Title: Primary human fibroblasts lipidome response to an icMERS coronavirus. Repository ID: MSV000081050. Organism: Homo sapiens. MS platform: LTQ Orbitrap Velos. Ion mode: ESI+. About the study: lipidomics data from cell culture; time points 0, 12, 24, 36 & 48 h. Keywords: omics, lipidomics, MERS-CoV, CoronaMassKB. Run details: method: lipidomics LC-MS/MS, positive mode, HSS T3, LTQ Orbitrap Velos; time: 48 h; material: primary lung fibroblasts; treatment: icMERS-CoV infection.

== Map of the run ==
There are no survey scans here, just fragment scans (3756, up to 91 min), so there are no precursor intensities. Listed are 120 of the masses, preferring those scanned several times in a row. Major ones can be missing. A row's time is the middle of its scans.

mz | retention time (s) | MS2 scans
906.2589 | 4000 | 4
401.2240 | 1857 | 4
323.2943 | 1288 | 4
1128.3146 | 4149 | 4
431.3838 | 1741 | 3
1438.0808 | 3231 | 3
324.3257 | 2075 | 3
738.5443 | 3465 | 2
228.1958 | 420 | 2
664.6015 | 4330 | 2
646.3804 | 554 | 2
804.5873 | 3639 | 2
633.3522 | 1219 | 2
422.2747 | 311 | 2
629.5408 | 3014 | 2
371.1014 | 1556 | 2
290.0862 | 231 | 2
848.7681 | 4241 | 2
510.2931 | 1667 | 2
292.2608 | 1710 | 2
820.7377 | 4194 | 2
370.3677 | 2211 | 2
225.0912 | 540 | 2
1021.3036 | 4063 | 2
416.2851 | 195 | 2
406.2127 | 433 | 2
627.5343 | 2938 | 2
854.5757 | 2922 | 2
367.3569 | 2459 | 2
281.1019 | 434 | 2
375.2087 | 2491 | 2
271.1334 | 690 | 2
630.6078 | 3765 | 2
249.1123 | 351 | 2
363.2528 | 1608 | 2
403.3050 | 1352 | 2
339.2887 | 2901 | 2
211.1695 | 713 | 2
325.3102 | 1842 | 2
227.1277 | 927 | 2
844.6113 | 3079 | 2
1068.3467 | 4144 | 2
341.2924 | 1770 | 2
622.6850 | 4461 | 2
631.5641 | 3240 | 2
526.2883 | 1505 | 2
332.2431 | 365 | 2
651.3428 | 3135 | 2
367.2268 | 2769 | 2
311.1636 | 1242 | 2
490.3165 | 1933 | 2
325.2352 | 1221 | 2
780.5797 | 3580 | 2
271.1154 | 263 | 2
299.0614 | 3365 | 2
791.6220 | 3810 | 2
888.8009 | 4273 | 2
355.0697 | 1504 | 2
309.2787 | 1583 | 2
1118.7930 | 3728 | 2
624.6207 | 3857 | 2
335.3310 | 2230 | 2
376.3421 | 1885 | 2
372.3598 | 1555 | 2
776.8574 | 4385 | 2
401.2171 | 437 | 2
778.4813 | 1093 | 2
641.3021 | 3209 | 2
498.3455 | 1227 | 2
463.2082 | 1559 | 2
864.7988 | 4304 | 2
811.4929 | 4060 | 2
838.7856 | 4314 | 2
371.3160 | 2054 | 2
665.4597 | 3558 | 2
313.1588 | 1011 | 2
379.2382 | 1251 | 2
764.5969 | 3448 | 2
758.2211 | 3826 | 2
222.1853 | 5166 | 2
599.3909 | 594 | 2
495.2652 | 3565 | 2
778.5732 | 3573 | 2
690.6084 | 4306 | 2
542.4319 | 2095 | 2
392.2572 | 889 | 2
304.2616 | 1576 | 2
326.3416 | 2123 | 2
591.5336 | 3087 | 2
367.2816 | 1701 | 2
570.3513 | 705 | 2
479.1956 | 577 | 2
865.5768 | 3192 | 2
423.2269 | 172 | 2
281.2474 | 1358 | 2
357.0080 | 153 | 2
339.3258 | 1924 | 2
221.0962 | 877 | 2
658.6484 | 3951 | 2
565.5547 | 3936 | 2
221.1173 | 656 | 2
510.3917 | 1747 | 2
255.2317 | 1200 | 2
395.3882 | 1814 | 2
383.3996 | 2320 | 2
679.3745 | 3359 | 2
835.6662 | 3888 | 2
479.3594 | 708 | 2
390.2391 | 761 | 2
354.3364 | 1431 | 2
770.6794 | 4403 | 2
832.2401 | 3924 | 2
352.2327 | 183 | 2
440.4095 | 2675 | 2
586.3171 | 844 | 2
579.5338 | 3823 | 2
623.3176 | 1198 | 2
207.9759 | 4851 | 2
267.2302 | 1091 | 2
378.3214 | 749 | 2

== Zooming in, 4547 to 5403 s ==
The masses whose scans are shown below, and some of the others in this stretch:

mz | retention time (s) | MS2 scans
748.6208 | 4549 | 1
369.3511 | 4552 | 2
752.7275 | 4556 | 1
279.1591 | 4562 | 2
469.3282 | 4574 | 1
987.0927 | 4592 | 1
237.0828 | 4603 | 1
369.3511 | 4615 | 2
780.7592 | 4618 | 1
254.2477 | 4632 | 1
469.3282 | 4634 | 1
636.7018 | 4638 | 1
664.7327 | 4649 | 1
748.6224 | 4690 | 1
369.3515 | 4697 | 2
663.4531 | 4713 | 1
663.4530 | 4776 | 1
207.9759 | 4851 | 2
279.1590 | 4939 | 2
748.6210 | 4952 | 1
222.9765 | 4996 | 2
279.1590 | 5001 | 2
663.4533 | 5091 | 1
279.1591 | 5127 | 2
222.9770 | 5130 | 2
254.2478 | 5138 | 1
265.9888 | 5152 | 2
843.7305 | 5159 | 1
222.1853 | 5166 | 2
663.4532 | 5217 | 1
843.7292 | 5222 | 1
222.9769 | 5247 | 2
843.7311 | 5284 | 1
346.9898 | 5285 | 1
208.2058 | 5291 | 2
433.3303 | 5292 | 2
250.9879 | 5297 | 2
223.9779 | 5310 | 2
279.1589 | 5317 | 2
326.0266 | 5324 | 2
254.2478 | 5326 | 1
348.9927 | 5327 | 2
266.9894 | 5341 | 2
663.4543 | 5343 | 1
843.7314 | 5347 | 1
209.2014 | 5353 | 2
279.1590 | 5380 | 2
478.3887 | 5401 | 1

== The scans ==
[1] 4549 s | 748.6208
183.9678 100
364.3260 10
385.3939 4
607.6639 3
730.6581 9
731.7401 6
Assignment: Tentative composition C42H87NO7P+. Some main peaks are unassigned, so the spectrum may be mixed.

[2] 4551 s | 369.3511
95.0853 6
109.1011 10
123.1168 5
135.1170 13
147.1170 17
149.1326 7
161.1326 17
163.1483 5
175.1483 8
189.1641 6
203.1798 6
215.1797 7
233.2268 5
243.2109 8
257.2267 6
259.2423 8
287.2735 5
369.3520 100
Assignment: Composition C27H45+; not identified further. Class: Steroids and steroid derivatives.
Peak formulas, by exact mass:
95.0853 C7H11+
109.1011 C8H13+
123.1168 C9H15+
135.1170 C10H15+
147.1170 C11H15+
149.1326 C11H17+
161.1326 C12H17+
163.1483 C12H19+
175.1483 C13H19+ loss of C14H26
189.1641 C14H21+ loss of C13H24
203.1798 C15H23+ loss of C12H22
215.1797 C16H23+ loss of C11H22
233.2268 C17H29+ loss of C10H16
243.2109 C18H27+ loss of C9H18
257.2267 C19H29+ loss of C8H16
259.2423 C19H31+ loss of C8H14
287.2735 C21H35+ loss of C6H10
369.3520 precursor

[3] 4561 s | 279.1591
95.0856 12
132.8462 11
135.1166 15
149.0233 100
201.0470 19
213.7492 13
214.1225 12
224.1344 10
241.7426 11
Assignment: Ion C16H23O4+, likely [M+H]+ of C16H22O4; structure open. Class: Benzene and substituted derivatives.
Chance of each structure for C16H22O4 [M+H]+:
Dibutyl phthalate, CCCCOC(=O)c1ccccc1C(=O)OCCCC, p=35%
not listed, p=65%
Peak formulas, by exact mass:
95.0856 C7H11+ loss of C9H12O4
135.1166 C10H15+ loss of C6H8O4
149.0233 C8H5O3+ loss of C8H18O

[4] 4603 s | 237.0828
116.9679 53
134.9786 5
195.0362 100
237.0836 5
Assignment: Reads as inorganic or metal-containing ion.

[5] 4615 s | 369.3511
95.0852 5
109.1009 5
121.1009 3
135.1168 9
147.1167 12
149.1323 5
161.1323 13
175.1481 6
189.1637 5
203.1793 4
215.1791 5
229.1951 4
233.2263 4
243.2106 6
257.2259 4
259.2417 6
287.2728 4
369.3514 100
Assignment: Composition C27H45+; not identified further. Class: Steroids and steroid derivatives.
Peak formulas, by exact mass:
95.0852 C7H11+
109.1009 C8H13+
121.1009 C9H13+
135.1168 C10H15+
147.1167 C11H15+
149.1323 C11H17+
161.1323 C12H17+
175.1481 C13H19+ loss of C14H26
189.1637 C14H21+ loss of C13H24
203.1793 C15H23+ loss of C12H22
215.1791 C16H23+ loss of C11H22
229.1951 C17H25+ loss of C10H20
233.2263 C17H29+ loss of C10H16
243.2106 C18H27+ loss of C9H18
257.2259 C19H29+ loss of C8H16
259.2417 C19H31+ loss of C8H14
287.2728 C21H35+ loss of C6H10
369.3514 precursor

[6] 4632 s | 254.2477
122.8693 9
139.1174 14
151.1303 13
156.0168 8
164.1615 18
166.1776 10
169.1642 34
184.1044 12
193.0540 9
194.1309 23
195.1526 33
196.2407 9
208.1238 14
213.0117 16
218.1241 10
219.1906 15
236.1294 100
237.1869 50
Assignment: Tentative composition C16H32NO+. Some main peaks are unassigned, so the spectrum may be mixed.

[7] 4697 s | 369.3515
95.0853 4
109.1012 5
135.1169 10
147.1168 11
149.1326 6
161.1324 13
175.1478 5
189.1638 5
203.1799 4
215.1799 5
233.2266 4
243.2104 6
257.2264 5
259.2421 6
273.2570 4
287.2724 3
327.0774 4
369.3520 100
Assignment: Composition C27H45+; not identified further. Class: Steroids and steroid derivatives.
Peak formulas, by exact mass:
95.0853 C7H11+
109.1012 C8H13+
135.1169 C10H15+
147.1168 C11H15+
149.1326 C11H17+
161.1324 C12H17+
175.1478 C13H19+ loss of C14H26
189.1638 C14H21+ loss of C13H24
203.1799 C15H23+ loss of C12H22
215.1799 C16H23+ loss of C11H22
233.2266 C17H29+ loss of C10H16
243.2104 C18H27+ loss of C9H18
257.2264 C19H29+ loss of C8H16
259.2421 C19H31+ loss of C8H14
273.2570 C20H33+ loss of C7H12
287.2724 C21H35+ loss of C6H10
369.3520 precursor

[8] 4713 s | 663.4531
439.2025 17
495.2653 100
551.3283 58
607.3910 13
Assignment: Putatively Tris(2,4-di-tert-butylphenyl)phosphate (C42H63O4P, [M+H]+): CC(C)(C)c1cc(C(C)(C)C)ccc1OP(=O)(Oc1ccc(C(C)(C)C)cc1C(C)(C)C)Oc1ccc(C(C)(C)C)cc1C(C)(C)C Regioisomers cannot be ruled out by MS2. (Organic acids and derivatives > Organic phosphoric acids and derivatives).
Peak formulas, by exact mass:
439.2025 C26H32O4P+
495.2653 C30H40O4P+ loss of C12H24
551.3283 C34H48O4P+ loss of C8H16
607.3910 C38H56O4P+ loss of C4H8

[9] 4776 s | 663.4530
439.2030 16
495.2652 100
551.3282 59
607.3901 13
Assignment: Level 2: Tris(2,4-di-tert-butylphenyl)phosphate | C42H63O4P | [M+H]+ | CC(C)(C)c1ccc(OP(=O)(Oc2ccc(C(C)(C)C)cc2C(C)(C)C)Oc2ccc(C(C)(C)C)cc2C(C)(C)C)c(C(C)(C)C)c1. Belongs to Organic phosphoric acids and derivatives.
Peak formulas, by exact mass:
439.2030 C26H32O4P+
495.2652 C30H40O4P+ loss of C12H24
551.3282 C34H48O4P+ loss of C8H16
607.3901 C38H56O4P+ loss of C4H8

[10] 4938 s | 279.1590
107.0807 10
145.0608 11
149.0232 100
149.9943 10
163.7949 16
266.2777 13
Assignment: Ion C16H23O4+, likely [M+H]+ of C16H22O4; structure open. Class: Benzene and substituted derivatives.
Chance of each structure for C16H22O4 [M+H]+:
Octyl hydrogen phthalate, CCCCCCCCOC(=O)c1ccccc1C(=O)O, p=33%
Dibutyl phthalate, CCCCOC(=O)c1ccccc1C(=O)OCCCC, p=6%
Diisobutyl phthalate, CC(C)COC(=O)c1ccccc1C(=O)OCC(C)C, p=6%
2-Methyl butyl propyl phthalate, CCCOC(=O)c1ccccc1C(=O)OCC(C)CC, p=3%
not listed, p=52%
Peak formulas, by exact mass:
149.0232 C8H5O3+ loss of C8H18O

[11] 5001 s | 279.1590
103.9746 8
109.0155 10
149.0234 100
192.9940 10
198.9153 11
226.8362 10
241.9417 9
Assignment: Ion C16H23O4+, likely [M+H]+ of C16H22O4; structure open. Class: Benzene and substituted derivatives.
Peak formulas, by exact mass:
149.0234 C8H5O3+ loss of C8H18O

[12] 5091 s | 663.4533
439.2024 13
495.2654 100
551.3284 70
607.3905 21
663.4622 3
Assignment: Neutral formula C42H63O4P ([M+H]+); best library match Tris(2,4-di-tert-butylphenyl)phosphate, SMILES CC(C)(C)c1ccc(OP(=O)(Oc2ccc(C(C)(C)C)cc2C(C)(C)C)Oc2ccc(C(C)(C)C)cc2C(C)(C)C)c(C(C)(C)C)c1. Belongs to Organic acids and derivatives / Organic phosphoric acids and derivatives.
Peak formulas, by exact mass:
439.2024 C26H32O4P+
495.2654 C30H40O4P+ loss of C12H24
551.3284 C34H48O4P+ loss of C8H16
607.3905 C38H56O4P+ loss of C4H8

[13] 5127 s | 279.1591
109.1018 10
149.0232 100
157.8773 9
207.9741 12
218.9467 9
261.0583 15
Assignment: Ion C16H23O4+, likely [M+H]+ of C16H22O4; structure open. Class: Benzene and substituted derivatives.
Chance of each structure for C16H22O4 [M+H]+:
Dibutyl phthalate, CCCCOC(=O)c1ccccc1C(=O)OCCCC, p=38%
Diisobutyl phthalate, CC(C)COC(=O)c1ccccc1C(=O)OCC(C)C, p=7%
Octyl hydrogen phthalate, CCCCCCCCOC(=O)c1ccccc1C(=O)O, p=5%
not listed, p=50%
Peak formulas, by exact mass:
109.1018 C8H13+ loss of C8H10O4
149.0232 C8H5O3+ loss of C8H18O

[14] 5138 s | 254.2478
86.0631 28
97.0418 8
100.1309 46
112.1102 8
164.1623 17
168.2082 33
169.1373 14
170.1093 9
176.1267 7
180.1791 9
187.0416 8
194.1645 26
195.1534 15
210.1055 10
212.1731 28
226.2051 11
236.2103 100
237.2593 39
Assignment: Tentative composition C16H32NO+. Some main peaks are unassigned, so the spectrum may be mixed.

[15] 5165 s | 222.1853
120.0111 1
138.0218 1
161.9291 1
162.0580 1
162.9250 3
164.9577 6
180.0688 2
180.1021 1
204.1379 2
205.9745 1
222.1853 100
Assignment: Tentative composition C14H24NO+.

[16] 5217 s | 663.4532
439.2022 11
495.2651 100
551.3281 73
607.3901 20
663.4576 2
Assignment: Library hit: Tris(2,4-di-tert-butylphenyl)phosphate; C42H63O4P; [M+H]+; CC(C)(C)c1ccc(OP(=O)(Oc2ccc(C(C)(C)C)cc2C(C)(C)C)Oc2ccc(C(C)(C)C)cc2C(C)(C)C)c(C(C)(C)C)c1. No standard was run, so an isomer is possible. Class: Organic acids and derivatives > Organic phosphoric acids and derivatives.
Peak formulas, by exact mass:
439.2022 C26H32O4P+
495.2651 C30H40O4P+ loss of C12H24
551.3281 C34H48O4P+ loss of C8H16
607.3901 C38H56O4P+ loss of C4H8
663.4576 precursor

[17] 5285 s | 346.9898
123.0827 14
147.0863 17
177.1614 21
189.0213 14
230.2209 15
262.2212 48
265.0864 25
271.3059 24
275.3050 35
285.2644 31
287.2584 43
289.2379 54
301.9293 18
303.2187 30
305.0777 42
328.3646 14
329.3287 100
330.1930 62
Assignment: Formula: undetermined. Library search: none.

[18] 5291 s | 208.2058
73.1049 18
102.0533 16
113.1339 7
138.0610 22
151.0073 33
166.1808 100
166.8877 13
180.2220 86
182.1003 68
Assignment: Tentative composition C14H26N+. Some main peaks are unassigned, so the spectrum may be mixed.

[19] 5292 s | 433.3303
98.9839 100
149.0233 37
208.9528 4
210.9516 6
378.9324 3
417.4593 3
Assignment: Tentative composition C27H45O4+. Some main peaks are unassigned, so the spectrum may be mixed.

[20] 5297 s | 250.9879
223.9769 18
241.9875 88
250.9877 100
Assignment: Reads as inorganic or metal-containing ion.

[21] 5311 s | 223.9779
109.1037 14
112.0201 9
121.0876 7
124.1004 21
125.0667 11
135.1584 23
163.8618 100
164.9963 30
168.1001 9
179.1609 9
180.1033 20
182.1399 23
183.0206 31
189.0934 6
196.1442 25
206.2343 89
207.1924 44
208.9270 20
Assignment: Reads as inorganic or metal-containing ion. A better scan would help confirm this.

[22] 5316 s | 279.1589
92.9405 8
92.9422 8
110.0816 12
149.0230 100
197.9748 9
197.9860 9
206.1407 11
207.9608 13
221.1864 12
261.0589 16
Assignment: Ion C16H23O4+, likely [M+H]+ of C16H22O4; structure open. Class: Benzene and substituted derivatives.
Chance of each structure for C16H22O4 [M+H]+:
Octyl hydrogen phthalate, CCCCCCCCOC(=O)c1ccccc1C(=O)O, p=21%
Dibutyl phthalate, CCCCOC(=O)c1ccccc1C(=O)OCCCC, p=5%
Diisobutyl phthalate, CC(C)COC(=O)c1ccccc1C(=O)OCC(C)C, p=5%
not listed, p=69%
Peak formulas, by exact mass:
149.0230 C8H5O3+ loss of C8H18O

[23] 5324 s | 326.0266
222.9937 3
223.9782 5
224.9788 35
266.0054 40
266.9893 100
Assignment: Precursor loses C2H4O2 to 266.0054. Tentative formulas, best first: C12H12N3O4S2+ 0.67. The first would be C12H11N3O4S2 as [M+H]+. Assuming C12H12N3O4S2+: fragment formulas: 266.9893 C10H7N2O3S2+, 266.0054 C10H8N3O2S2+, 224.9788 C8H5N2O2S2+, 223.9782 C4H6N3O4S2+. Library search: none.

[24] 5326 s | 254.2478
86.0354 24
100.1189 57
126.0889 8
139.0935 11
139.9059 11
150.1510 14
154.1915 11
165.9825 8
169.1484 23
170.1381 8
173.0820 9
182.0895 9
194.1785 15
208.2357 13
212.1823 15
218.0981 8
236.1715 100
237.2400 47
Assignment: Tentative composition C16H32NO+. Some main peaks are unassigned, so the spectrum may be mixed.

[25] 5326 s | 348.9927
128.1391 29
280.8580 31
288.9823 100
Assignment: Tentative composition C8H10KN2O11+. A better scan would help confirm this.
Peak formulas, by exact mass:
288.9823 C7H8KNO9+•

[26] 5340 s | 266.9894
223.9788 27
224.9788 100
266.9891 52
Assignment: Reads as inorganic or metal-containing ion.

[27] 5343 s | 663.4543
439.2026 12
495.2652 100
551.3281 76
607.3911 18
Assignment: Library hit: Tris(2,4-di-tert-butylphenyl)phosphate; C42H63O4P; [M+H]+; c1(C(C)(C)C)ccc(OP(=O)(Oc2ccc(C(C)(C)C)cc2C(C)(C)C)Oc2ccc(C(C)(C)C)cc2C(C)(C)C)c(C(C)(C)C)c1. Compound class: Organic acids and derivatives / Organic phosphoric acids and derivatives.
Peak formulas, by exact mass:
439.2026 C26H32O4P+
495.2652 C30H40O4P+ loss of C12H24
551.3281 C34H48O4P+ loss of C8H16
607.3911 C38H56O4P+ loss of C4H8

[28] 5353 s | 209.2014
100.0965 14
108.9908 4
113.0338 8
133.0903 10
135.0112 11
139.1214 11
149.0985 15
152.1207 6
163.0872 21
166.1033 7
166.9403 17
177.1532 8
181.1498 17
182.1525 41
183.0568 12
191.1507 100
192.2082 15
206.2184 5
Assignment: Composition C13H25N2+; not identified further. A better scan would help confirm this. Some main peaks are unassigned, so the spectrum may be mixed.

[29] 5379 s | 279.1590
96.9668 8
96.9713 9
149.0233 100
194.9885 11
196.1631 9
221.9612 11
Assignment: Ion C16H23O4+, likely [M+H]+ of C16H22O4; structure open. Class: Benzene and substituted derivatives.
Peak formulas, by exact mass:
149.0233 C8H5O3+ loss of C8H18O

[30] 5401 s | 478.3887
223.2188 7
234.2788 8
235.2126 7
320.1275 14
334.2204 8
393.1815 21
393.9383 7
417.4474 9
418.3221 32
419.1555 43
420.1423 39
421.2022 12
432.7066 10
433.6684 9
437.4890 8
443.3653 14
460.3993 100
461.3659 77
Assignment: Tentative composition C29H52NO4+. A better scan would help confirm this. Some main peaks are unassigned, so the spectrum may be mixed.

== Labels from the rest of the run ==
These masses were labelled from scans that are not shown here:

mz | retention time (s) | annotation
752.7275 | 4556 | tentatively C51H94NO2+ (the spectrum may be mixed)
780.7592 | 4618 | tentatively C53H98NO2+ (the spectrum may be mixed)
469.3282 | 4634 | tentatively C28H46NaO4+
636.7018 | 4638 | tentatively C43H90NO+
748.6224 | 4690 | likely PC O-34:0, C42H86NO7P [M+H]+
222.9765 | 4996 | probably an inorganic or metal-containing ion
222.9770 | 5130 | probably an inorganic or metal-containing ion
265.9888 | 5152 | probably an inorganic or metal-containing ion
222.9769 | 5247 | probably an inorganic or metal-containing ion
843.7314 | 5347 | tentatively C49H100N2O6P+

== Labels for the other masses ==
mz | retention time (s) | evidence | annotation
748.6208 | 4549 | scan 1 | tentatively C42H87NO7P+ (the spectrum may be mixed)
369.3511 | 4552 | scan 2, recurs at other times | C27H45+ (perhaps background, or a peak's tail)
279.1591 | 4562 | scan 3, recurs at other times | probably C16H22O4 [M+H]+ (perhaps background, or a peak's tail)
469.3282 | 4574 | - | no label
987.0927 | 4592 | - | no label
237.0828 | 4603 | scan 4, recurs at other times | probably an inorganic or metal-containing ion (perhaps background, or a peak's tail)
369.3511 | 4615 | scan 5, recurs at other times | C27H45+ (perhaps background, or a peak's tail)
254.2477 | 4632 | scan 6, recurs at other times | tentatively C16H32NO+ (the spectrum may be mixed) (perhaps background, or a peak's tail)
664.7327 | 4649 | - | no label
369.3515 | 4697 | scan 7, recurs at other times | C27H45+ (perhaps background, or a peak's tail)
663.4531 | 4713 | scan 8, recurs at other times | putatively Tris(2,4-di-tert-butylphenyl)phosphate, C42H63O4P [M+H]+, usually a lab contaminant (perhaps background, or a peak's tail)
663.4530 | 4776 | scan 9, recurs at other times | putatively Tris(2,4-di-tert-butylphenyl)phosphate, C42H63O4P [M+H]+, usually a lab contaminant (perhaps background, or a peak's tail)
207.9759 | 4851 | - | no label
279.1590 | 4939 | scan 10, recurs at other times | probably C16H22O4 [M+H]+ (perhaps background, or a peak's tail)
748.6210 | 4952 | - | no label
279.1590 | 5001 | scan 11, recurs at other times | probably C16H22O4 [M+H]+ (perhaps background, or a peak's tail)
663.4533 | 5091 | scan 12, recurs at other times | putatively Tris(2,4-di-tert-butylphenyl)phosphate, C42H63O4P [M+H]+, usually a lab contaminant (perhaps background, or a peak's tail)
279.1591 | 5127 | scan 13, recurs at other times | probably C16H22O4 [M+H]+ (perhaps background, or a peak's tail)
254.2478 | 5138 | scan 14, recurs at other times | tentatively C16H32NO+ (the spectrum may be mixed) (perhaps background, or a peak's tail)
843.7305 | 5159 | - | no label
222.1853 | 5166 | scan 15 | tentatively C14H24NO+
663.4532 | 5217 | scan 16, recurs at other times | putatively Tris(2,4-di-tert-butylphenyl)phosphate, C42H63O4P [M+H]+, usually a lab contaminant (perhaps background, or a peak's tail)
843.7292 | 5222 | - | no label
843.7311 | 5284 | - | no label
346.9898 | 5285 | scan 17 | no label
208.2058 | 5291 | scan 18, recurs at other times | tentatively C14H26N+ (the spectrum may be mixed) (perhaps background, or a peak's tail)
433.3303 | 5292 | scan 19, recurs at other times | tentatively C27H45O4+ (the spectrum may be mixed) (perhaps background, or a peak's tail)
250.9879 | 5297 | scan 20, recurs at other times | probably an inorganic or metal-containing ion (perhaps background, or a peak's tail)
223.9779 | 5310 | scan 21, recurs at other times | probably an inorganic or metal-containing ion (perhaps background, or a peak's tail)
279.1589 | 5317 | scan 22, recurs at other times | probably C16H22O4 [M+H]+ (perhaps background, or a peak's tail)
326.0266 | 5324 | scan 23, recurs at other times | no label (perhaps background, or a peak's tail)
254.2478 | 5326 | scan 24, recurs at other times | tentatively C16H32NO+ (the spectrum may be mixed) (perhaps background, or a peak's tail)
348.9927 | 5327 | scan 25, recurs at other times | tentatively C8H10KN2O11+ (perhaps background, or a peak's tail)
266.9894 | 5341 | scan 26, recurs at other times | probably an inorganic or metal-containing ion (perhaps background, or a peak's tail)
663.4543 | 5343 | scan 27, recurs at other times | putatively Tris(2,4-di-tert-butylphenyl)phosphate, C42H63O4P [M+H]+, usually a lab contaminant (perhaps background, or a peak's tail)
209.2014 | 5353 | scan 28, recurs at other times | probably C13H25N2+ (the spectrum may be mixed) (perhaps background, or a peak's tail)
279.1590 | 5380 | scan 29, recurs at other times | probably C16H22O4 [M+H]+ (perhaps background, or a peak's tail)
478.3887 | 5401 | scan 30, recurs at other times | tentatively C29H52NO4+ (the spectrum may be mixed) (perhaps background, or a peak's tail)